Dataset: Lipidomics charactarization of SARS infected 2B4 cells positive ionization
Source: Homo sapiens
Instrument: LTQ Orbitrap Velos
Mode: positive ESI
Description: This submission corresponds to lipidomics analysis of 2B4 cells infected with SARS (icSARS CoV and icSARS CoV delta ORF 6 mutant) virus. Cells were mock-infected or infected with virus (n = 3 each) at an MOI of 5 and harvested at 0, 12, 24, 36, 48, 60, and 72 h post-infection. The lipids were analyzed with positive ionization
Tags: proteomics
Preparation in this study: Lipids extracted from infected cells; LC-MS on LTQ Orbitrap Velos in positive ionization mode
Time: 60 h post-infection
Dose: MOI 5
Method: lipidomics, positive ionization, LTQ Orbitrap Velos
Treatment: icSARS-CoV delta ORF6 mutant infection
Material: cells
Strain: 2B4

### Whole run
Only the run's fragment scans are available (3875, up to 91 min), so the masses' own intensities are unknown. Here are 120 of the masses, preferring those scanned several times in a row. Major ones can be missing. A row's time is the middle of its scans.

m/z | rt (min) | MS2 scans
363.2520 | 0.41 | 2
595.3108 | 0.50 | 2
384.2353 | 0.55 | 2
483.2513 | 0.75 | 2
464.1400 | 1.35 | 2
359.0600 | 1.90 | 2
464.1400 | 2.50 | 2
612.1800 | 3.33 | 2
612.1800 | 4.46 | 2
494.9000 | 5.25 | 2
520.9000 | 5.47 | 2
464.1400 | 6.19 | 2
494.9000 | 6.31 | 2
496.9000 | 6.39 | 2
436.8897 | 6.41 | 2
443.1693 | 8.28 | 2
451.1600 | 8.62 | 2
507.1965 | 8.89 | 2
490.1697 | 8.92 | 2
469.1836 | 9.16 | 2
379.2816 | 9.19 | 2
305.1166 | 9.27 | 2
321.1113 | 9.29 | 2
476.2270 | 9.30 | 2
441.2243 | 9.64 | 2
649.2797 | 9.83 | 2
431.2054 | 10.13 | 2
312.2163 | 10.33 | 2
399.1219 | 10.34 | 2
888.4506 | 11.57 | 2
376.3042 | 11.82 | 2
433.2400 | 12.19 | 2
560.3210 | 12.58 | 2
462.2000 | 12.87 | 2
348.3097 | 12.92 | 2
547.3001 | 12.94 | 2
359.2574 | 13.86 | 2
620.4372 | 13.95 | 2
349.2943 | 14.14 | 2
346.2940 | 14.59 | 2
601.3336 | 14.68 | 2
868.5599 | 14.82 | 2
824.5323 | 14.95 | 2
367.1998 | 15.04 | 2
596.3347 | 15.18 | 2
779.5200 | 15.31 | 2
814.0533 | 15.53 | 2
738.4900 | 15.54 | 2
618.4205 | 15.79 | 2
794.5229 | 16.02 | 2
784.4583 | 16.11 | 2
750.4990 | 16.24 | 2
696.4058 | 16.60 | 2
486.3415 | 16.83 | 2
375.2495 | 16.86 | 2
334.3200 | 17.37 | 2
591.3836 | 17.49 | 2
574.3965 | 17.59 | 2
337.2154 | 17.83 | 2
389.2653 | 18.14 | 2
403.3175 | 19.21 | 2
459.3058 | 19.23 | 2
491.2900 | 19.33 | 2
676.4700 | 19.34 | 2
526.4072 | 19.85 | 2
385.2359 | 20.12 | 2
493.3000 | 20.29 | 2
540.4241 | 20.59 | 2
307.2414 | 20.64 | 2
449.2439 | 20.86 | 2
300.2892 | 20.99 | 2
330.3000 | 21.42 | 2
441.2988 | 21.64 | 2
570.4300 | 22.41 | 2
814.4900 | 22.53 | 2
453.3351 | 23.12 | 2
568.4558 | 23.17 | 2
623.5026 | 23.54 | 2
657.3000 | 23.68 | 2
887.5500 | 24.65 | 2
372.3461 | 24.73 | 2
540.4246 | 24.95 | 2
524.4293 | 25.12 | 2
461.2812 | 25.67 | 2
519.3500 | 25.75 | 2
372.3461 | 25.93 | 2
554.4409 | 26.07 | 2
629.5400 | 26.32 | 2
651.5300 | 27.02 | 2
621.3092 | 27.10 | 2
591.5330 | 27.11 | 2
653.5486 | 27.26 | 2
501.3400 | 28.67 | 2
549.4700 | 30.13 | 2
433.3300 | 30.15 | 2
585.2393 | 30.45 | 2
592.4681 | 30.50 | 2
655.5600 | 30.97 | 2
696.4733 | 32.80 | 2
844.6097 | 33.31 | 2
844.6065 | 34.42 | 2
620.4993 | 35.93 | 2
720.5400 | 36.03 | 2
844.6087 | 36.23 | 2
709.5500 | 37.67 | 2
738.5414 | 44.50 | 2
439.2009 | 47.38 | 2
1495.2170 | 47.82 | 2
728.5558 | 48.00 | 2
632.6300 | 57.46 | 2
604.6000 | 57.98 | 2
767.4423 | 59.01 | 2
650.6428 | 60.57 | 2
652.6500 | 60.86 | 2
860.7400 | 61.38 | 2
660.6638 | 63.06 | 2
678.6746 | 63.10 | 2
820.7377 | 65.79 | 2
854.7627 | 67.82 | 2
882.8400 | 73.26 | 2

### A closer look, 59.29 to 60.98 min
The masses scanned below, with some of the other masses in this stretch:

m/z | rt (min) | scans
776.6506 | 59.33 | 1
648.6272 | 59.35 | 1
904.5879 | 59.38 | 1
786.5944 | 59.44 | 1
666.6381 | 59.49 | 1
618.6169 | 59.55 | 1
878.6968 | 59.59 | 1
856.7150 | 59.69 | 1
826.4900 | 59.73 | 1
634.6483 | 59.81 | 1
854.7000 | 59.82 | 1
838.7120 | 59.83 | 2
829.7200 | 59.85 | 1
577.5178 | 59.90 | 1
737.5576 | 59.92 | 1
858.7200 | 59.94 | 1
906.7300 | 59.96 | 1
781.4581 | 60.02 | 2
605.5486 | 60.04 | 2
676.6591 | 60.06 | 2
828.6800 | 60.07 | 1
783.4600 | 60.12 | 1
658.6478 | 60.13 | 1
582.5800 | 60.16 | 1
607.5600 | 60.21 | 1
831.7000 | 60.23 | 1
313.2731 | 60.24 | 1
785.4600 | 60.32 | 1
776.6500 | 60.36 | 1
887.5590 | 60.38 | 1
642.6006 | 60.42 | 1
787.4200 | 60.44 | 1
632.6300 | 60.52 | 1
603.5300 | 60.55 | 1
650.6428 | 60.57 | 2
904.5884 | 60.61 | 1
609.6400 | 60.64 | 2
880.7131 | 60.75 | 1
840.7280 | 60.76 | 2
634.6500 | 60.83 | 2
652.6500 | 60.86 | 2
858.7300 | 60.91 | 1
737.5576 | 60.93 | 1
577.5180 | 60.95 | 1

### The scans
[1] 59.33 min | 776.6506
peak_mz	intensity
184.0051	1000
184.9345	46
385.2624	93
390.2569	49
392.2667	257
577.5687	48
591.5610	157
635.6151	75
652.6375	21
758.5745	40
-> Best ion formula, uncertain: C44H91NO7P+. This scan alone may not settle the call. Some main peaks are unassigned, so the spectrum may be mixed.

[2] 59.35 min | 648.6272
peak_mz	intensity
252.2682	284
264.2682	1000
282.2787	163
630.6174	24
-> Level 3: Cer 18:1;O2/24:1 | C42H81NO3 | [M+H]+.
Fragment ions: 252.2682 = C17H34N+; 264.2682 = C18H34N+; 282.2787 = C18H36NO+

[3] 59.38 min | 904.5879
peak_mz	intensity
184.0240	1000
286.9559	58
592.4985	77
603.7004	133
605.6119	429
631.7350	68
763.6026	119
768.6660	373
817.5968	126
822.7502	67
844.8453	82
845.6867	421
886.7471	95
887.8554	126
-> Best ion formula, uncertain: C47H87NO13P+. Confidence 0.58.
Fragment ions: 184.0240 = C7H6NO5+; 763.6026 = C46H84O6P+; 817.5968 = C45H86O10P+

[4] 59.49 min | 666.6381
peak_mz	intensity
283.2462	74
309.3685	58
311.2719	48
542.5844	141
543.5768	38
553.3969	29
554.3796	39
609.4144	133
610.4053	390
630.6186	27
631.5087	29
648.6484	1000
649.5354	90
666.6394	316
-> Best ion formula, uncertain: C42H84NO4+. Some main peaks are unassigned, so the spectrum may be mixed.

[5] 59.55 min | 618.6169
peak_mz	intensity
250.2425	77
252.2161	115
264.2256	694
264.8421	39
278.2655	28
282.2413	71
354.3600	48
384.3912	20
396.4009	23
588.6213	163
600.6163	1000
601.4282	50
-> Composition C41H80NO2+; not identified further. This scan alone may not settle the call. Some main peaks are unassigned, so the spectrum may be mixed.

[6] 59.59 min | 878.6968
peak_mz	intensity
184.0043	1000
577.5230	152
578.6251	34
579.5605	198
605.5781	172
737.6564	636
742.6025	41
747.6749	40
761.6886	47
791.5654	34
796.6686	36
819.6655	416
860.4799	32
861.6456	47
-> Best ion formula, uncertain: C52H97NO7P+. This scan alone may not settle the call. Confidence 0.79.
Fragment ions: 577.5230 = C40H67NO+•; 737.6564 = C46H90O4P+; 747.6749 = C48H92O3P+; 819.6655 = C50H92O6P+

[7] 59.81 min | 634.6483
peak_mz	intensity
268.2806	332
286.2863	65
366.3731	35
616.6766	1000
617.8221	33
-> Best ion formula, uncertain: C42H84NO2+. This scan alone may not settle the call. Some main peaks are unassigned, so the spectrum may be mixed.

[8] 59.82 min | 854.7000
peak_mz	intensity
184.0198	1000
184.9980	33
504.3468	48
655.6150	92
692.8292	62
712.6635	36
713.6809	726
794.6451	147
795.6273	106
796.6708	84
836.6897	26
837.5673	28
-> Precursor loses C3H9N to 795.6273, C2H8NO4P to 713.6809.

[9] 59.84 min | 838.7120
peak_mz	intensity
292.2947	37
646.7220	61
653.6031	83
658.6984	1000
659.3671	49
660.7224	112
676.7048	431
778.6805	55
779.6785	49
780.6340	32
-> Composition C50H96NO8+; not identified further. This scan alone may not settle the call. Confidence 0.96.
Fragment ions: 646.7220 = C45H92N+; 779.6785 = C48H91O7+

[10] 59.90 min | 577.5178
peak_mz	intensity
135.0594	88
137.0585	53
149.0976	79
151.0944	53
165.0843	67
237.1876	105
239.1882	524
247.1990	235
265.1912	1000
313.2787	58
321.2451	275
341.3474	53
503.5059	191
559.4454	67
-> Best ion formula, uncertain: C37H69O4+. This scan alone may not settle the call.

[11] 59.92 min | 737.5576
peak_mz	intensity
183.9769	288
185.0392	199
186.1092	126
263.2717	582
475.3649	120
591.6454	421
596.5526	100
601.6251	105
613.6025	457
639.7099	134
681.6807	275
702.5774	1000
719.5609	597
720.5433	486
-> Best ion formula, uncertain: C42H78N2O6P+. This scan alone may not settle the call. Some main peaks are unassigned, so the spectrum may be mixed.

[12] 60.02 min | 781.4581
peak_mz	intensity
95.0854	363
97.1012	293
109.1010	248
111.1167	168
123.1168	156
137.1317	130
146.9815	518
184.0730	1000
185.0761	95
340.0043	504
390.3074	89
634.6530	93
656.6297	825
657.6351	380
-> Small ions: 137.1317 C10H17+, 123.1168 C9H15+, 111.1167 C8H15+, 109.1010 C8H13+, 97.1012 C7H13+, 95.0854 C7H11+.

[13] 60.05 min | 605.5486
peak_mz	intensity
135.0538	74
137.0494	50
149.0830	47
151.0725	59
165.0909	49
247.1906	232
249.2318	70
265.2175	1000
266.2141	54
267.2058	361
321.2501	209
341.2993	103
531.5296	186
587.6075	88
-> Composition C39H73O4+; not identified further. This scan alone may not settle the call.

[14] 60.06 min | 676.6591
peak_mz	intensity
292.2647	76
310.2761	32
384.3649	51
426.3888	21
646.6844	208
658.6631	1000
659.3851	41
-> Best ion formula, uncertain: C44H86NO3+. Some main peaks are unassigned, so the spectrum may be mixed.

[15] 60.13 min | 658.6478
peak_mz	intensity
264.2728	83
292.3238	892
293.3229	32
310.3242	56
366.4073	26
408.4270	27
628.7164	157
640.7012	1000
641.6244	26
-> Best ion formula, uncertain: C44H84NO2+. This scan alone may not settle the call. Some main peaks are unassigned, so the spectrum may be mixed.

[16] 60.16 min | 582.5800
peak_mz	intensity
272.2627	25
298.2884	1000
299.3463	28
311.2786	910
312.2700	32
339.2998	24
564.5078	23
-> Composition C37H76NO3+; not identified further. This scan alone may not settle the call.

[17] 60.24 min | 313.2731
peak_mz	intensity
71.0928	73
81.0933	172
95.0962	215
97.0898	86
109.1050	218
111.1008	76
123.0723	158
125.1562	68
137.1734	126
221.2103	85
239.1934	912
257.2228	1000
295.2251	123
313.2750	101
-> Best ion formula, uncertain: C19H37O3+. This scan alone may not settle the call. Some main peaks are unassigned, so the spectrum may be mixed.

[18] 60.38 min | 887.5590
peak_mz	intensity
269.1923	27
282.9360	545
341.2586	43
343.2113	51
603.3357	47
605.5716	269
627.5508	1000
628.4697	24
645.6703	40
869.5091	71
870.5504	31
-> A weak lead: PI 38:4, C47H83O13P, [M+H]+. This scan alone may not settle the call. Confidence 0.62.
Fragment ions: 343.2113 = C18H31O6+; 627.5508 = C45H71O+

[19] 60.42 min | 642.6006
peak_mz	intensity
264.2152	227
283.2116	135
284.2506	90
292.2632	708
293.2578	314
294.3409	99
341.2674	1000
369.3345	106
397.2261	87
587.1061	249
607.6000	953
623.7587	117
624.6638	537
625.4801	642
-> Best ion formula, uncertain: C39H80NO5+.

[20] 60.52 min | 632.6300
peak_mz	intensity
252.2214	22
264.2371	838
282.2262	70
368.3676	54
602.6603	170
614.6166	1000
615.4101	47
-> Best ion formula, uncertain: C42H82NO2+. This scan alone may not settle the call. Some main peaks are unassigned, so the spectrum may be mixed.

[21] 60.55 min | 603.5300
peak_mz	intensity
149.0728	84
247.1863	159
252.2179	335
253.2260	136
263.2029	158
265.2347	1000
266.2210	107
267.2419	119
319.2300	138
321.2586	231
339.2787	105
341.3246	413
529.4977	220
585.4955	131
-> Best ion formula, uncertain: C39H71O4+. This scan alone may not settle the call.

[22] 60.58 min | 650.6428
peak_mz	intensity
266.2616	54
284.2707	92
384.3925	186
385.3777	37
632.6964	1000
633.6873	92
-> Best ion formula, uncertain: C42H84NO3+.

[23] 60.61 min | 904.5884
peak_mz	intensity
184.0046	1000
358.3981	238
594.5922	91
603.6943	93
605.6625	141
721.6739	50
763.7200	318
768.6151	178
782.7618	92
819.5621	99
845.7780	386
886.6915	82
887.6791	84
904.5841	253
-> Best ion formula, uncertain: C47H87NO13P+.

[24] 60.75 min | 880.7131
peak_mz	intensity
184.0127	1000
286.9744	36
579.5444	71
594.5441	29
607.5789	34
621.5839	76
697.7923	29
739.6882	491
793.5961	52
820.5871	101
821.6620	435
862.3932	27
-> A weak lead: PC O-44:4, C52H98NO7P, [M+H]+. Confidence 0.51.
Fragment ions: 821.6620 = C49H92NO6P+•

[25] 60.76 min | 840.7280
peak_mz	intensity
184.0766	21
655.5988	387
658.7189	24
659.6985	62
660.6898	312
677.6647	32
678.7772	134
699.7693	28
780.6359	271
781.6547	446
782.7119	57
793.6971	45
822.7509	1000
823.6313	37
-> Composition C50H98NO8+; not identified further. This scan alone may not settle the call. Some main peaks are unassigned, so the spectrum may be mixed.

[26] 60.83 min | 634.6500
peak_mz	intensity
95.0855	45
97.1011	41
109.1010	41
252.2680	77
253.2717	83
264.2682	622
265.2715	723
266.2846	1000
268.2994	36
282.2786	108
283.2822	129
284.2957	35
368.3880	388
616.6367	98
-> Best ion formula, uncertain: C42H84NO2+. Confidence 0.59.
Chance of each structure for C42H83NO2 [M+H]+: N-[(E,2S,3R)-3-hydroxyoctadec-4-en-2-yl]tetracosanamide, CCCCCCCCCCCCCC=CC(O)C(C)NC(=O)CCCCCCCCCCCCCCCCCCCCCCC: 0.12; CCCCCCCCCCCCCC=CC(O)CCNC(=O)CCCCCCCCCCCCCCCCCCCCCCC (in silico): 0.05; CCCCCCCCCCCCCC=CCC(CO)NC(=O)CCCCCCCCCCCCCCCCCCCCCCC (in silico): 0.03; none of these: 0.80
Fragment ions: 95.0855 = C7H11+; 97.1011 = C7H13+; 109.1010 = C8H13+; 252.2680 = C17H34N+; 264.2682 = C18H34N+; 266.2846 = C18H36N+; 282.2786 = C18H36NO+; 368.3880 = C24H50NO+; 616.6367 = C42H82NO+

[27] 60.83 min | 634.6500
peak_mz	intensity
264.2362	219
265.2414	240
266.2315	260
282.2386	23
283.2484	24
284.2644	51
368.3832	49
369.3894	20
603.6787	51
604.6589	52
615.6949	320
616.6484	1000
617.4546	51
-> Likely inorganic or metal-containing ion. This scan alone may not settle the call. Confidence 0.78.

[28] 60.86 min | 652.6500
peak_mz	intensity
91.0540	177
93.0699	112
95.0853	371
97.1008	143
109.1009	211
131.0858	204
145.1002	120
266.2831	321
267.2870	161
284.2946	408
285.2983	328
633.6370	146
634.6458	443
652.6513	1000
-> Small ions: 145.1002 C11H13+, 131.0858 C10H11+, 109.1009 C8H13+, 97.1008 C7H13+, 95.0853 C7H11+, 93.0699 C7H9+, 91.0540 C7H7+.

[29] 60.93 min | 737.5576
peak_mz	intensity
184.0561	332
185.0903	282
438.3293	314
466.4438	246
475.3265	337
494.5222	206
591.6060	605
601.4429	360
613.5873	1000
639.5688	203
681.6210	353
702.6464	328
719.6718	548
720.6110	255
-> Best ion formula, uncertain: C42H78N2O6P+. This scan alone may not settle the call.

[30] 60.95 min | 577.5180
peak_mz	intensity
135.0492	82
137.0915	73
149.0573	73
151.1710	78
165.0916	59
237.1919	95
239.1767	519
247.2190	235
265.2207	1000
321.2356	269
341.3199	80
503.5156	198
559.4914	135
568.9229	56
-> Composition C37H69O4+; not identified further. This scan alone may not settle the call.

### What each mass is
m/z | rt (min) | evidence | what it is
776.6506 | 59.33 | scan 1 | tentatively C44H91NO7P+ (the spectrum may be mixed)
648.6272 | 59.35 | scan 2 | Cer 18:1;O2/24:1, C42H81NO3 [M+H]+
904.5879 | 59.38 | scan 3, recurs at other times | tentatively C47H87NO13P+ (perhaps background, or a peak's tail)
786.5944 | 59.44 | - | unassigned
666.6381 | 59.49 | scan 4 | tentatively C42H84NO4+ (the spectrum may be mixed)
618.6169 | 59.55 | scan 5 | probably C41H80NO2+ (the spectrum may be mixed)
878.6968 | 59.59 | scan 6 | tentatively C52H97NO7P+
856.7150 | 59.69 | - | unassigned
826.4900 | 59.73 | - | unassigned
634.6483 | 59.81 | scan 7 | tentatively C42H84NO2+ (the spectrum may be mixed)
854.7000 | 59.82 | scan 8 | unassigned
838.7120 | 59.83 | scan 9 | probably C50H96NO8+
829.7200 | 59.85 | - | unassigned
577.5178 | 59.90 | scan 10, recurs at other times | tentatively C37H69O4+ (perhaps background, or a peak's tail)
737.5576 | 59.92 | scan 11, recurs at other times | tentatively C42H78N2O6P+ (the spectrum may be mixed) (perhaps background, or a peak's tail)
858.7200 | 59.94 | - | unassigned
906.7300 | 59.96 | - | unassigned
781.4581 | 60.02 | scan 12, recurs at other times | unassigned (perhaps background, or a peak's tail)
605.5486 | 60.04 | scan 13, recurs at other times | probably C39H73O4+ (perhaps background, or a peak's tail)
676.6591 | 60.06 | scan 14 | tentatively C44H86NO3+ (the spectrum may be mixed)
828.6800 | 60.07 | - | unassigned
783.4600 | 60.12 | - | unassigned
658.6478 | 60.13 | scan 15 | tentatively C44H84NO2+ (the spectrum may be mixed)
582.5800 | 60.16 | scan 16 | probably C37H76NO3+
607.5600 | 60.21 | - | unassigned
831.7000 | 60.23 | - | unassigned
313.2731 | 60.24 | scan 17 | tentatively C19H37O3+ (the spectrum may be mixed)
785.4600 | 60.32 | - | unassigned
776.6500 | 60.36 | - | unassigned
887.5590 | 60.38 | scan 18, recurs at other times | tentatively PI 38:4, C47H83O13P [M+H]+ (perhaps background, or a peak's tail)
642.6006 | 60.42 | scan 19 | tentatively C39H80NO5+
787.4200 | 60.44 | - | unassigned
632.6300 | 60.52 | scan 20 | tentatively C42H82NO2+ (the spectrum may be mixed)
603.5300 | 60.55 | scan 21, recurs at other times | tentatively C39H71O4+ (perhaps background, or a peak's tail)
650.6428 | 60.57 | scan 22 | tentatively C42H84NO3+
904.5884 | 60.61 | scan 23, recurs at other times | tentatively C47H87NO13P+ (perhaps background, or a peak's tail)
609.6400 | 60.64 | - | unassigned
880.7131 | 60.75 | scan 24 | tentatively PC O-44:4, C52H98NO7P [M+H]+
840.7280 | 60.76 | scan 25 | probably C50H98NO8+ (the spectrum may be mixed)
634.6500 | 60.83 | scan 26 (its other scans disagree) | tentatively C42H84NO2+
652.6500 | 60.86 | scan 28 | unassigned
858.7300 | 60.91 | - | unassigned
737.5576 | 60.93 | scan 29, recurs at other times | tentatively C42H78N2O6P+ (perhaps background, or a peak's tail)
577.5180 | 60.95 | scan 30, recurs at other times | probably C37H69O4+ (perhaps background, or a peak's tail)